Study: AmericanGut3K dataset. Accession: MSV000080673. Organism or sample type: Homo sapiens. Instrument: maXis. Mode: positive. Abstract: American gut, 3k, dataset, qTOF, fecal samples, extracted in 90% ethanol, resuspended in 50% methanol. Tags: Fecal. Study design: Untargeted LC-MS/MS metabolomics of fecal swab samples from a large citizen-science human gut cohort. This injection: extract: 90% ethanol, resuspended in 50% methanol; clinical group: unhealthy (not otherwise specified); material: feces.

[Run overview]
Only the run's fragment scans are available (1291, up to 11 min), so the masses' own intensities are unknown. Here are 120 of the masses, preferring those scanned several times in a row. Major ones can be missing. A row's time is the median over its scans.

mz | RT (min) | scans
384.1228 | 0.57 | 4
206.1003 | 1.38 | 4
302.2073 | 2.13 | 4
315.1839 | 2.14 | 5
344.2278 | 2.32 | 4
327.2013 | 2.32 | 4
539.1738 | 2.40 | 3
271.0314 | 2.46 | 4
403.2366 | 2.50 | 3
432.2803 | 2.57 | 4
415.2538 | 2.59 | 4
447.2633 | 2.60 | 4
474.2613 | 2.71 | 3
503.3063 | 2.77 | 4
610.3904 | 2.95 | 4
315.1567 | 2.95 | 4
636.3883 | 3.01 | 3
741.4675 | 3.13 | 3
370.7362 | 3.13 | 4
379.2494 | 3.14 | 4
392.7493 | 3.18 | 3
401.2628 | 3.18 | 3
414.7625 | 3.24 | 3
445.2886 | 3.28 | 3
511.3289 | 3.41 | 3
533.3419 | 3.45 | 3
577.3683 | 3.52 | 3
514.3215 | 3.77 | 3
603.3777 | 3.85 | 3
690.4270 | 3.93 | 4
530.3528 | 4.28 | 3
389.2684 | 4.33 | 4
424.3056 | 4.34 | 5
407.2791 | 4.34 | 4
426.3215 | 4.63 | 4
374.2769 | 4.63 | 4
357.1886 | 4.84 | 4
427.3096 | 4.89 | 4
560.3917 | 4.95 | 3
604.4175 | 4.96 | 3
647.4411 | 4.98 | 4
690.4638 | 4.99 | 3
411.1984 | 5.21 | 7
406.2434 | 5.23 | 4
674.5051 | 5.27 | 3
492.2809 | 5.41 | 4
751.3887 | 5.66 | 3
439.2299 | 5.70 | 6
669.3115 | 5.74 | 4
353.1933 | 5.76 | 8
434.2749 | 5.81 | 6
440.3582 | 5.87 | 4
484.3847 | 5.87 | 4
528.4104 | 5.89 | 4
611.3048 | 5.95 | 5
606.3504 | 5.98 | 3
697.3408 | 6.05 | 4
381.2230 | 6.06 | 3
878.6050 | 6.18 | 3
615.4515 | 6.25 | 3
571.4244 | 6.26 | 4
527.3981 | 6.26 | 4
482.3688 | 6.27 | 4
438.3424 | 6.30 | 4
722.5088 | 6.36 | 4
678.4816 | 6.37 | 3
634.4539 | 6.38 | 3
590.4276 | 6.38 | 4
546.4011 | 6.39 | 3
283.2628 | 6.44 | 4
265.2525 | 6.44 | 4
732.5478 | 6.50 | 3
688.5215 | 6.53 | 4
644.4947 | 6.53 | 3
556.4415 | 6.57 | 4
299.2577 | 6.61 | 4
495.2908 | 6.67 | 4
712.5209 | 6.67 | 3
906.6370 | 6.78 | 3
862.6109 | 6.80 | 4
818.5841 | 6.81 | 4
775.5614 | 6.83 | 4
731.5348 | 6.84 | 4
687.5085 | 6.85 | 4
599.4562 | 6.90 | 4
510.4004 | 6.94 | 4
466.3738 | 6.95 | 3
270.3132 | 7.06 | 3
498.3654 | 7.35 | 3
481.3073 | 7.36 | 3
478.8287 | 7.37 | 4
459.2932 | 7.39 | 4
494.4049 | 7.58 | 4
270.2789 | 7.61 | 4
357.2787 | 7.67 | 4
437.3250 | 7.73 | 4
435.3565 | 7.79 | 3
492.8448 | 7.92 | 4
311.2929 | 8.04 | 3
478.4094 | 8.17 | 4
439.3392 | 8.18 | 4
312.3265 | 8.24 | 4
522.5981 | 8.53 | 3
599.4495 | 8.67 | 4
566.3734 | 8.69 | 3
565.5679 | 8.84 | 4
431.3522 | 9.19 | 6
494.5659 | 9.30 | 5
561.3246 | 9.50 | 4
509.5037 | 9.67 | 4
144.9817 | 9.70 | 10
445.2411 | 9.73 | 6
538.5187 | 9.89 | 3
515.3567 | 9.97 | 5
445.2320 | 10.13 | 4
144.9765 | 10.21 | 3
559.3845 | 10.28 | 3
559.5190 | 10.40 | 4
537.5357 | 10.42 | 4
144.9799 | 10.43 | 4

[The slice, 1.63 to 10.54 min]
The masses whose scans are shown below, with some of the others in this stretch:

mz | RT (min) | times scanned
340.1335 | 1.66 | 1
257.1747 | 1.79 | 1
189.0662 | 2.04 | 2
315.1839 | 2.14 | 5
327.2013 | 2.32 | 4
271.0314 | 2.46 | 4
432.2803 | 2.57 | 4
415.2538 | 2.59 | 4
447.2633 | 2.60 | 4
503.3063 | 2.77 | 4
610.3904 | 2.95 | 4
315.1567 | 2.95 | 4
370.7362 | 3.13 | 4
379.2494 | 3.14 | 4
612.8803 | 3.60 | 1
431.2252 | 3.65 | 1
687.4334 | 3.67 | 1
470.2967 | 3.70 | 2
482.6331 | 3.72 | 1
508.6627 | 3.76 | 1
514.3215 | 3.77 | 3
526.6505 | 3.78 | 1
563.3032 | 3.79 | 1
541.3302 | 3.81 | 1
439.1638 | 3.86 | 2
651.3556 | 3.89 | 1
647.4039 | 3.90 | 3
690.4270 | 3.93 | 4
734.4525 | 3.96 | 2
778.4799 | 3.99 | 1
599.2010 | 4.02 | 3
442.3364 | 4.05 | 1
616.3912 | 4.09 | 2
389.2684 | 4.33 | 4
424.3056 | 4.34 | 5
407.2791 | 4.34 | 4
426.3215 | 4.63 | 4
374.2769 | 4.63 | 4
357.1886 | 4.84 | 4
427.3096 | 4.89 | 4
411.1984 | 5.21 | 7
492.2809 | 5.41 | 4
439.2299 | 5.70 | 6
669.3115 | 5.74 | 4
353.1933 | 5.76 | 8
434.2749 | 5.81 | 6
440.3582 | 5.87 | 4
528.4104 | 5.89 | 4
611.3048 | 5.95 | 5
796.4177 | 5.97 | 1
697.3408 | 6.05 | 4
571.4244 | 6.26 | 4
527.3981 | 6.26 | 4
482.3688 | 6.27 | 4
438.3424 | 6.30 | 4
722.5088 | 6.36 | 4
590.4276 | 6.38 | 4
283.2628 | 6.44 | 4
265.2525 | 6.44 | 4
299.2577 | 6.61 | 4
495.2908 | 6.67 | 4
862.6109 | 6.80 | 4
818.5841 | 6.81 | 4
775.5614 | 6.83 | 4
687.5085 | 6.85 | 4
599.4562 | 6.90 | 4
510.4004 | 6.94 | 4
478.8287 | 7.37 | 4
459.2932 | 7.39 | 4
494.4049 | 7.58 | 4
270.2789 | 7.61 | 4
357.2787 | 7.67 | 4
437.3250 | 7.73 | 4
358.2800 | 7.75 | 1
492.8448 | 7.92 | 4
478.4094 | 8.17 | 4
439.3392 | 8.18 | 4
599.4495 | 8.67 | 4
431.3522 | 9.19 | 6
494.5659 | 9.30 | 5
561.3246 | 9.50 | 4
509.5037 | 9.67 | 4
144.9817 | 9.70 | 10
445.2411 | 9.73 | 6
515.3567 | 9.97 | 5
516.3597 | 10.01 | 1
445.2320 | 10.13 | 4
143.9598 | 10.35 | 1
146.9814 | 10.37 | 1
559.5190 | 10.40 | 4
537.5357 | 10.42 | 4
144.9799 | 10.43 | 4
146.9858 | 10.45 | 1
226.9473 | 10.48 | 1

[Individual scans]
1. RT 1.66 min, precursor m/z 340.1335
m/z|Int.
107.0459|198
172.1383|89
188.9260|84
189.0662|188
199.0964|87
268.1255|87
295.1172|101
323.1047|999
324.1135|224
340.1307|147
Best ion formula, uncertain: C15H22N3O4S+.
Possible structures for C15H21N3O4S [M+H]+ (probability): CC1(C)SC(CNC(=O)C(N)c2ccc(O)cc2)NC1C(=O)O, p=0.38; none of these, p=0.62
Assigned peaks: 107.0459 C2H7N2O3+; 189.0662 C10H9N2O2+; 199.0964 C10H15O4+; 323.1047 C15H19N2O4S+; 324.1135 C15H20N2O4S+•; 340.1307 C15H22N3O4S+ precursor

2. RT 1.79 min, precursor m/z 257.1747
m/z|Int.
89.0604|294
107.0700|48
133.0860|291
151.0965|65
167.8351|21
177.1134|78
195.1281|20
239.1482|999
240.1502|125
Small ions: 133.0860 C6H13O3+, 89.0604 C4H9O2+. Commonly read as 133.0860 (polyethylene glycol unit), 89.0604 (polyethylene glycol unit), though other structures fit.

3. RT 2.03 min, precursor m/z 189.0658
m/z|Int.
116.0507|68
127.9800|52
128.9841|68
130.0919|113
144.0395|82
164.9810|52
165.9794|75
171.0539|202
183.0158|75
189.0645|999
Best ion formula, uncertain: C10H9N2O2+.

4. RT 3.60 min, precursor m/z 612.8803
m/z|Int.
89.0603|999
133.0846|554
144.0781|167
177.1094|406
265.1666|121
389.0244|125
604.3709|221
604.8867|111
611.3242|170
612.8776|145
Small ions: 89.0603 C4H9O2+. Commonly read as 89.0603 (polyethylene glycol unit), though other structures fit.

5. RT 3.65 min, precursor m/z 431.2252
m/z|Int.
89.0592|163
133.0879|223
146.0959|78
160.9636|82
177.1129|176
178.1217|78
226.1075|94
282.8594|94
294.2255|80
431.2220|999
Small ions: 146.0959 C10H12N+, 89.0592 C4H9O2+. Commonly read as 89.0592 (polyethylene glycol unit), though other structures fit.

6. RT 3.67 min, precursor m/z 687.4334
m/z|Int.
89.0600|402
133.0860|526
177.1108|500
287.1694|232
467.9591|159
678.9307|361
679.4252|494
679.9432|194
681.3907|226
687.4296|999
Small ions: 133.0860 C6H13O3+, 89.0600 C4H9O2+. Commonly read as 133.0860 (polyethylene glycol unit), 89.0600 (polyethylene glycol unit), though other structures fit.

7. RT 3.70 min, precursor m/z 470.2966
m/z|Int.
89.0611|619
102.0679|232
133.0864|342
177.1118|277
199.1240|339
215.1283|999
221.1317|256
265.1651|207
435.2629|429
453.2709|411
The ion is C21H44NO10+. A better scan would help confirm this.

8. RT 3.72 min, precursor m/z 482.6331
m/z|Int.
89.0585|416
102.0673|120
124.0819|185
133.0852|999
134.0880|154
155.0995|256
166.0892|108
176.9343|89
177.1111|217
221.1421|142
No confident match or formula.

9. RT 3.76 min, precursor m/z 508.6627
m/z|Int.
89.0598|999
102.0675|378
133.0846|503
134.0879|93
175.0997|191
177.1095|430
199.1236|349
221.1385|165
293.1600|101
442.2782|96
Small ions: 89.0598 C4H9O2+. Commonly read as 89.0598 (polyethylene glycol unit), though other structures fit.

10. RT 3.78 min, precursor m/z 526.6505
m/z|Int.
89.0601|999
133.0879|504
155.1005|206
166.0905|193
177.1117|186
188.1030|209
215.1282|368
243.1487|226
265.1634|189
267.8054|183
Small ions: 89.0601 C4H9O2+. Commonly read as 89.0601 (polyethylene glycol unit), though other structures fit.

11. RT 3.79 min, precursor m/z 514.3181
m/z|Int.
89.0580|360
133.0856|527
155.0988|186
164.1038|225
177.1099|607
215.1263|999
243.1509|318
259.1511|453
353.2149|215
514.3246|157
Best ion formula, uncertain: C23H48NO11+. A better scan would help confirm this. Much of the strong signal is not assigned to this ion.

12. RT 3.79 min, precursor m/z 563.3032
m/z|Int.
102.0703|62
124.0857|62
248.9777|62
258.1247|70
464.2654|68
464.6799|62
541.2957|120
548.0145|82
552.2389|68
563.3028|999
Best ion formula, uncertain: C27H47O12+. A better scan would help confirm this.

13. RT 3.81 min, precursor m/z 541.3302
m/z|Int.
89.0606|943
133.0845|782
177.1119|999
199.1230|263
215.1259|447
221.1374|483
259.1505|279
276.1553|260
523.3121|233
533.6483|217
Unknown.

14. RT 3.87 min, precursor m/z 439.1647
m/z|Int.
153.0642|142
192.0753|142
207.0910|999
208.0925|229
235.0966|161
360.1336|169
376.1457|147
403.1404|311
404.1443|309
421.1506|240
C22H24ClN6O2+; most likely C22H23ClN6O2 as [M+H]+. No structure assigned.
Possible structures for C22H23ClN6O2 [M+H]+ (probability): CCCC(O)c1nc(Cl)c(CO)n1Cc1ccc(-c2ccccc2-c2nn[nH]n2)cc1, p=0.31; CCCCc1nc(Cl)c(C(O)O)n1Cc1ccc(-c2ccccc2-c2nn[nH]n2)cc1, p=0.26; CC(O)CCc1nc(Cl)c(CO)n1Cc1ccc(-c2ccccc2-c2nn[nH]n2)cc1, p=0.08; none of these, p=0.35
Assigned peaks: 207.0910 C14H11N2+; 403.1404 C22H20ClN6+; 421.1506 C22H22ClN6O+

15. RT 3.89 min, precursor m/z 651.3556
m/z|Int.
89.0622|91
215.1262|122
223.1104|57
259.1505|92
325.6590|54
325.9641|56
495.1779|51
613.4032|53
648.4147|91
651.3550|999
Best ion formula, uncertain: C29H56NaO14+. This ion alone may not settle the call.

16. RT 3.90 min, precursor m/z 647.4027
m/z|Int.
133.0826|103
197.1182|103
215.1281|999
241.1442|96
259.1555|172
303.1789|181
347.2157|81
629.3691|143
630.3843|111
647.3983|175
No confident match or formula.

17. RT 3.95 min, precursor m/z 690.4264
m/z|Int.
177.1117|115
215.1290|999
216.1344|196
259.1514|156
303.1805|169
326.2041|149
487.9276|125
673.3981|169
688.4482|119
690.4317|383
Best ion formula, uncertain: C31H64NO15+. A better scan would help confirm this.
Assigned peaks: 177.1117 C8H17O4+; 215.1290 C14H17NO+•; 303.1805 C15H27O6+; 326.2041 C25H26+•; 673.3981 C31H61O15+; 690.4317 C31H64NO15+ precursor

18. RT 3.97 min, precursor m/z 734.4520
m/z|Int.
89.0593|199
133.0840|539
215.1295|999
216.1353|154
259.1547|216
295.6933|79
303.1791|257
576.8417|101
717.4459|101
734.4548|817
The ion is C33H68NO16+. A better scan would help confirm this.
Assigned peaks: 89.0593 C4H9O2+; 215.1295 C14H17NO+•; 259.1547 C13H23O5+; 303.1791 C15H27O6+; 734.4548 C33H68NO16+ precursor

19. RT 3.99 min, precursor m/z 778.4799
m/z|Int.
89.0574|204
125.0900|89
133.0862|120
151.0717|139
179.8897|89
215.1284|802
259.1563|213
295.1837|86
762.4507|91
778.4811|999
The ion is C35H72NO17+. A better scan would help confirm this.
Assigned peaks: 133.0862 C6H13O3+; 215.1284 C11H19O4+; 259.1563 C16H21NO2+•; 762.4507 C34H68NO17+; 778.4811 C35H72NO17+ precursor

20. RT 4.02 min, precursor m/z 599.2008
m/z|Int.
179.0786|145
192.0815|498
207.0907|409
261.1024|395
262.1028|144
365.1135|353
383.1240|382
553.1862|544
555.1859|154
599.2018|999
C28H32ClN6O7+; most likely C28H31ClN6O7 as [M+H]+. No structure assigned.
Possible structures for C28H31ClN6O7 [M+H]+ (probability): losartan n2-glucuronide, CCCCc1nc(Cl)c(CO)n1Cc1ccc(-c2ccccc2-c2nnn(C3OC(C(=O)O)C(O)C(O)C3O)n2)cc1, p=0.43; CCCCc1nc(Cl)c(CO)n1Cc1ccc(-c2ccccc2-c2nnnn2C2OC(C(=O)O)C(O)C(O)C2O)cc1, p=0.09; CCCCc1nc(Cl)c(CO)n1Cc1ccc(-c2ccc(-c3nnn(C4OC(C(=O)O)C(O)C(O)C4O)n3)cc2)cc1, p=0.04; CCCCc1nc(Cl)c(COC2OC(C(=O)O)C(O)C(O)C2O)n1Cc1ccc(-c2ccccc2-c2nn[nH]n2)cc1, p=0.03; CCCCc1nc(Cl)c(CO)n1Cc1ccc(-c2ccccc2-c2nnn(C3OC(C(=O)O)CC(OO)C3O)n2)cc1, p=0.03; none of these, p=0.38
Assigned peaks: 192.0815 C14H10N+; 207.0907 C14H11N2+; 555.1859 C27H30ClN5O6+•; 599.2018 C28H32ClN6O7+ precursor

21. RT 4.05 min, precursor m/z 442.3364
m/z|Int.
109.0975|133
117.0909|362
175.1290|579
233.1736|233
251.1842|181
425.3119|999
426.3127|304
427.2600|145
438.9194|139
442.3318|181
Tentatively PPG (7), CC(O)COC(C)COC(C)COC(C)COC(C)COC(C)COC(C)CO or a related isomer (C21H44O8, [M+NH4]+).
Possible structures for C21H44O8 [M+NH4]+ (probability): PPG (7), CC(O)COC(C)COC(C)COC(C)COC(C)COC(C)COC(C)CO, p=0.43; none of these, p=0.57
Assigned peaks: 117.0909 C6H13O2+; 233.1736 C12H25O4+; 251.1842 C12H27O5+; 425.3119 C21H45O8+; 442.3318 C21H48NO8+ precursor

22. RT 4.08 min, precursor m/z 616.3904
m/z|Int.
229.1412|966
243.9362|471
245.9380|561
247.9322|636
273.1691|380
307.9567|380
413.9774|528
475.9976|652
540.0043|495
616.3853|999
Best ion formula, uncertain: C28H58NO13+. A better scan would help confirm this. Much of the strong signal is not assigned to this ion.

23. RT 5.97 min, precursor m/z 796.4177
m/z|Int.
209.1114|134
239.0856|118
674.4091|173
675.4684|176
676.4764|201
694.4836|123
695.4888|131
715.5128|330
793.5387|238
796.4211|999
No annotation.

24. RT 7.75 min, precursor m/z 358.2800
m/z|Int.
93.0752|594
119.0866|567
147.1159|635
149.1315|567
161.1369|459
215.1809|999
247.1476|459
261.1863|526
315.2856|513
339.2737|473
Small ions: 149.1315 C11H17+, 147.1159 C11H15+.

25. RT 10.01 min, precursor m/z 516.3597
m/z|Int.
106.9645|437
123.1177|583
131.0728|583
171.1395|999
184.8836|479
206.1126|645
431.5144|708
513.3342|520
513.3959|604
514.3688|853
Best ion formula, uncertain: C28H51O8+. What was isolated is the M+1 isotope of that ion.

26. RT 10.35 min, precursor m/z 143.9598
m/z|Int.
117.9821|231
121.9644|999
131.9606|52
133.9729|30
Likely inorganic or metal-containing ion. A better scan would help confirm this.

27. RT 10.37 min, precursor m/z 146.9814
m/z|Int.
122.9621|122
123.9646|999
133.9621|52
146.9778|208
Likely inorganic or metal-containing ion.

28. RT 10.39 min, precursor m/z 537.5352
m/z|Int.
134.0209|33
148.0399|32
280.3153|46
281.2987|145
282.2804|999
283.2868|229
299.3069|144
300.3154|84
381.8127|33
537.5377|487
C34H69N2O2+; most likely C34H68N2O2 as [M+H]+. No structure assigned. A better scan would help confirm this.
Possible structures for C34H68N2O2 [M+H]+ (probability): N-[2-(hexadecanoylamino)ethyl]hexadecanamide, CCCCCCCCCCCCCCCC(=O)NCCNC(=O)CCCCCCCCCCCCCCC, p=0.45; none of these, p=0.55
Assigned peaks: 282.2804 C18H36NO+; 299.3069 C18H39N2O+; 537.5377 C34H69N2O2+ precursor

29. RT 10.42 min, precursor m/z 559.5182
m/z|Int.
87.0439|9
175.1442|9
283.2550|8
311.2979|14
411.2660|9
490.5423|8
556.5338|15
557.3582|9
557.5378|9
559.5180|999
Comes out with scan 28, and the two masses fit one molecule, C34H68N2O2, as [M+H]+ there and [M+Na]+ here. So this ion is probably C34H68N2NaO2+.

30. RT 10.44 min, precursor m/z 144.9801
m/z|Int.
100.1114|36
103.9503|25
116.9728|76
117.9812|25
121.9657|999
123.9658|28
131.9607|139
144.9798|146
Likely inorganic or metal-containing ion.

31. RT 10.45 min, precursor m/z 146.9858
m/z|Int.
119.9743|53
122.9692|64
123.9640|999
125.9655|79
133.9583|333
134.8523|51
Likely inorganic or metal-containing ion.

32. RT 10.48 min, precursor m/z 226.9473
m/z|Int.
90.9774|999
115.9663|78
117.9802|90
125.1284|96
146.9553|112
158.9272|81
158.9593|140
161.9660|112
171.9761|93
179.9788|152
Likely inorganic or metal-containing ion. A better scan would help confirm this.

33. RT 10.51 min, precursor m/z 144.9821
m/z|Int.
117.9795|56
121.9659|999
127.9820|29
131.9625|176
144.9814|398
Likely inorganic or metal-containing ion.

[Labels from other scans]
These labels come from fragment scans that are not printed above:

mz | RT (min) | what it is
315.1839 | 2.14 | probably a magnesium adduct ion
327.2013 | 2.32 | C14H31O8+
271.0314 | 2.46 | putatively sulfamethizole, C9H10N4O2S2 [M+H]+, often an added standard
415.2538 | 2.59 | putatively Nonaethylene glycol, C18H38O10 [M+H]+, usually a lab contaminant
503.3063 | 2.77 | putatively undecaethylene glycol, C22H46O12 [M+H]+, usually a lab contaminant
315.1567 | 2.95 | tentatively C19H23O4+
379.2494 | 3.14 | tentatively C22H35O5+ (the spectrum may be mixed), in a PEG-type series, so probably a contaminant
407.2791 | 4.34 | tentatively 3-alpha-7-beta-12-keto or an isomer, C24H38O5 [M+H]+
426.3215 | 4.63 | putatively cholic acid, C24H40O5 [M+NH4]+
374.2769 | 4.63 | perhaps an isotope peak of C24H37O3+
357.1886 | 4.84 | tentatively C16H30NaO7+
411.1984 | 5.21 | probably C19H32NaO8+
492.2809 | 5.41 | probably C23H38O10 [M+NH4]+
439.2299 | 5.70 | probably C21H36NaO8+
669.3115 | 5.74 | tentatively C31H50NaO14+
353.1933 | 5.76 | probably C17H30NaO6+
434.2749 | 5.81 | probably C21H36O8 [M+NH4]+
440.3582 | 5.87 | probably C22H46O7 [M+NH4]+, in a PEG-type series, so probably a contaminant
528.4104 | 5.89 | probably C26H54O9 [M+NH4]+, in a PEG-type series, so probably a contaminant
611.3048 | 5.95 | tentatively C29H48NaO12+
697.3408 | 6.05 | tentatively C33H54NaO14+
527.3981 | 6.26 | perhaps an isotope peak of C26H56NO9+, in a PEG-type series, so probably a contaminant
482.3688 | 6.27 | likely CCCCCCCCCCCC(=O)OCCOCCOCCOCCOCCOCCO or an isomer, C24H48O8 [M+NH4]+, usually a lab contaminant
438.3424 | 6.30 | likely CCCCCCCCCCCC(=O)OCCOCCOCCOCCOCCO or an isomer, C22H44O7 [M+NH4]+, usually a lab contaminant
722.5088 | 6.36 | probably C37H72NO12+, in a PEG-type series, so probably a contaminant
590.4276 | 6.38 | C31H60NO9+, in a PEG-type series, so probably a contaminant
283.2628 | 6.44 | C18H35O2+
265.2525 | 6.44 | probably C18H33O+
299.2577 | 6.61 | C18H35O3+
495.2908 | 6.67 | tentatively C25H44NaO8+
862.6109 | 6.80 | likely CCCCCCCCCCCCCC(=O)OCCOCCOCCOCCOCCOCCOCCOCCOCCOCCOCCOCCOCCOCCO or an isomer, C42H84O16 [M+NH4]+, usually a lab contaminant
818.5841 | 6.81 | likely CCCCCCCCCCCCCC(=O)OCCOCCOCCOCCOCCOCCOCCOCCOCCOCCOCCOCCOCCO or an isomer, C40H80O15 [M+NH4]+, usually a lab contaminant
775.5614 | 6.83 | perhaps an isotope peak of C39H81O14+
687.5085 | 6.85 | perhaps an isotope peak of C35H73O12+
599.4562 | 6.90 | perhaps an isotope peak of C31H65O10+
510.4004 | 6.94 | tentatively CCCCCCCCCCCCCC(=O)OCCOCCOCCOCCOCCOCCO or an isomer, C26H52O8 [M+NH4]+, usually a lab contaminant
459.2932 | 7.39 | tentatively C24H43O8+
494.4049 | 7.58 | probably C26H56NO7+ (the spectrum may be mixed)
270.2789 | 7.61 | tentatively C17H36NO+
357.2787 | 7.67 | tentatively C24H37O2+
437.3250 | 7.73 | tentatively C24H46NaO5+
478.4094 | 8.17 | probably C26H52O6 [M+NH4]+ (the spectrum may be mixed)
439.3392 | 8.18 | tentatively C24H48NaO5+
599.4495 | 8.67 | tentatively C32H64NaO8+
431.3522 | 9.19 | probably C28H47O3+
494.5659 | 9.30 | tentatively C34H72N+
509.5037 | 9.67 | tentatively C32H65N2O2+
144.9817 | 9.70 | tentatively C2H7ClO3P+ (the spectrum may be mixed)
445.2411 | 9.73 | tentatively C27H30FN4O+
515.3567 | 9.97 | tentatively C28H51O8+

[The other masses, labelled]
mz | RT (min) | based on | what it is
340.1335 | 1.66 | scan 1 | tentatively C15H22N3O4S+
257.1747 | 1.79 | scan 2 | unlabelled
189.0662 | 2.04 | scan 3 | tentatively C10H9N2O2+
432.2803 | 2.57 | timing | probably [M+NH4]+ of the molecule that gives 415.2538 (putatively Nonaethylene glycol), usually a lab contaminant
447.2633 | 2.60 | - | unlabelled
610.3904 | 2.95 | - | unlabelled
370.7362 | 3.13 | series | likely a PEG-type polymer or detergent, one of a series with steps of C2H4O
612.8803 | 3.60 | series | likely a PEG-type polymer or detergent, one of a series with steps of C2H4O
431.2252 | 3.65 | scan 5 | unlabelled
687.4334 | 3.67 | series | likely a PEG-type polymer or detergent, one of a series with steps of C2H4O
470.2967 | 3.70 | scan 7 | probably C21H44NO10+
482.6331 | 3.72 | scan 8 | unlabelled
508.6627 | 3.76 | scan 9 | unlabelled
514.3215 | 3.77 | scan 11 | tentatively C23H48NO11+ (the spectrum may be mixed)
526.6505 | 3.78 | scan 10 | unlabelled
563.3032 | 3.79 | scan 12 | tentatively C27H47O12+
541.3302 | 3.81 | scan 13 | unlabelled
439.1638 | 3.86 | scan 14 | probably C22H23ClN6O2 [M+H]+
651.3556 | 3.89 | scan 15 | tentatively C29H56NaO14+
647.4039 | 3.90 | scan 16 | unlabelled
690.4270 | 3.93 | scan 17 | tentatively C31H64NO15+
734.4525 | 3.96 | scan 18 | probably C33H68NO16+
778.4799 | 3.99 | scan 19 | probably C35H72NO17+
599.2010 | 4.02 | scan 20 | probably C28H31ClN6O7 [M+H]+
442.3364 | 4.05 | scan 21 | tentatively PPG (7) or an isomer, C21H44O8 [M+NH4]+, usually a lab contaminant
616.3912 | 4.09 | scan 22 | tentatively C28H58NO13+ (the spectrum may be mixed)
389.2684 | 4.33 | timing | probably [M+H-H2O]+ of the molecule that gives 407.2791 (tentatively 3-alpha-7-beta-12-keto or an isomer)
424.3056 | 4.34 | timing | probably [M+NH4]+ of the molecule that gives 407.2791 (tentatively 3-alpha-7-beta-12-keto or an isomer)
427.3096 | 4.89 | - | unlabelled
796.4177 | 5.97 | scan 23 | unlabelled
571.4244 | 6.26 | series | likely a PEG-type polymer or detergent, one of a series with steps of C2H4O
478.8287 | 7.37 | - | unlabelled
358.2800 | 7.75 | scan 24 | unlabelled
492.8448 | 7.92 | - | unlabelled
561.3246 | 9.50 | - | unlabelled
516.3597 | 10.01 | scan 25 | perhaps an isotope peak of C28H51O8+
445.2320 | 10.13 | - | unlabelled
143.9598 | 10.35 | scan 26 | probably an inorganic or metal-containing ion
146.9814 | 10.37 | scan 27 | probably an inorganic or metal-containing ion
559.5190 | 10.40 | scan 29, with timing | probably [M+Na]+ of the molecule that gives 537.5357 (C34H68N2O2)
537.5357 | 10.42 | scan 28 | probably C34H68N2O2 [M+H]+
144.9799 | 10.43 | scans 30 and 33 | probably an inorganic or metal-containing ion
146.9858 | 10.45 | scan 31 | probably an inorganic or metal-containing ion
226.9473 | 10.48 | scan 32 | probably an inorganic or metal-containing ion

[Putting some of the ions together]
- At 2.59 min, 2 masses probably come from one molecule, putatively Nonaethylene glycol (C18H38O10), usually a lab contaminant: 415.2538 [M+H]+ and 432.2803 [M+NH4]+.
- At 4.34 min, 3 masses probably come from one molecule, tentatively 3-alpha-7-beta-12-keto or an isomer (C24H38O5): 407.2791 [M+H]+, 424.3056 [M+NH4]+ and 389.2684 [M+H-H2O]+.
- At 10.42 min, 2 masses probably come from one molecule, C34H68N2O2: 537.5357 [M+H]+ and 559.5190 [M+Na]+.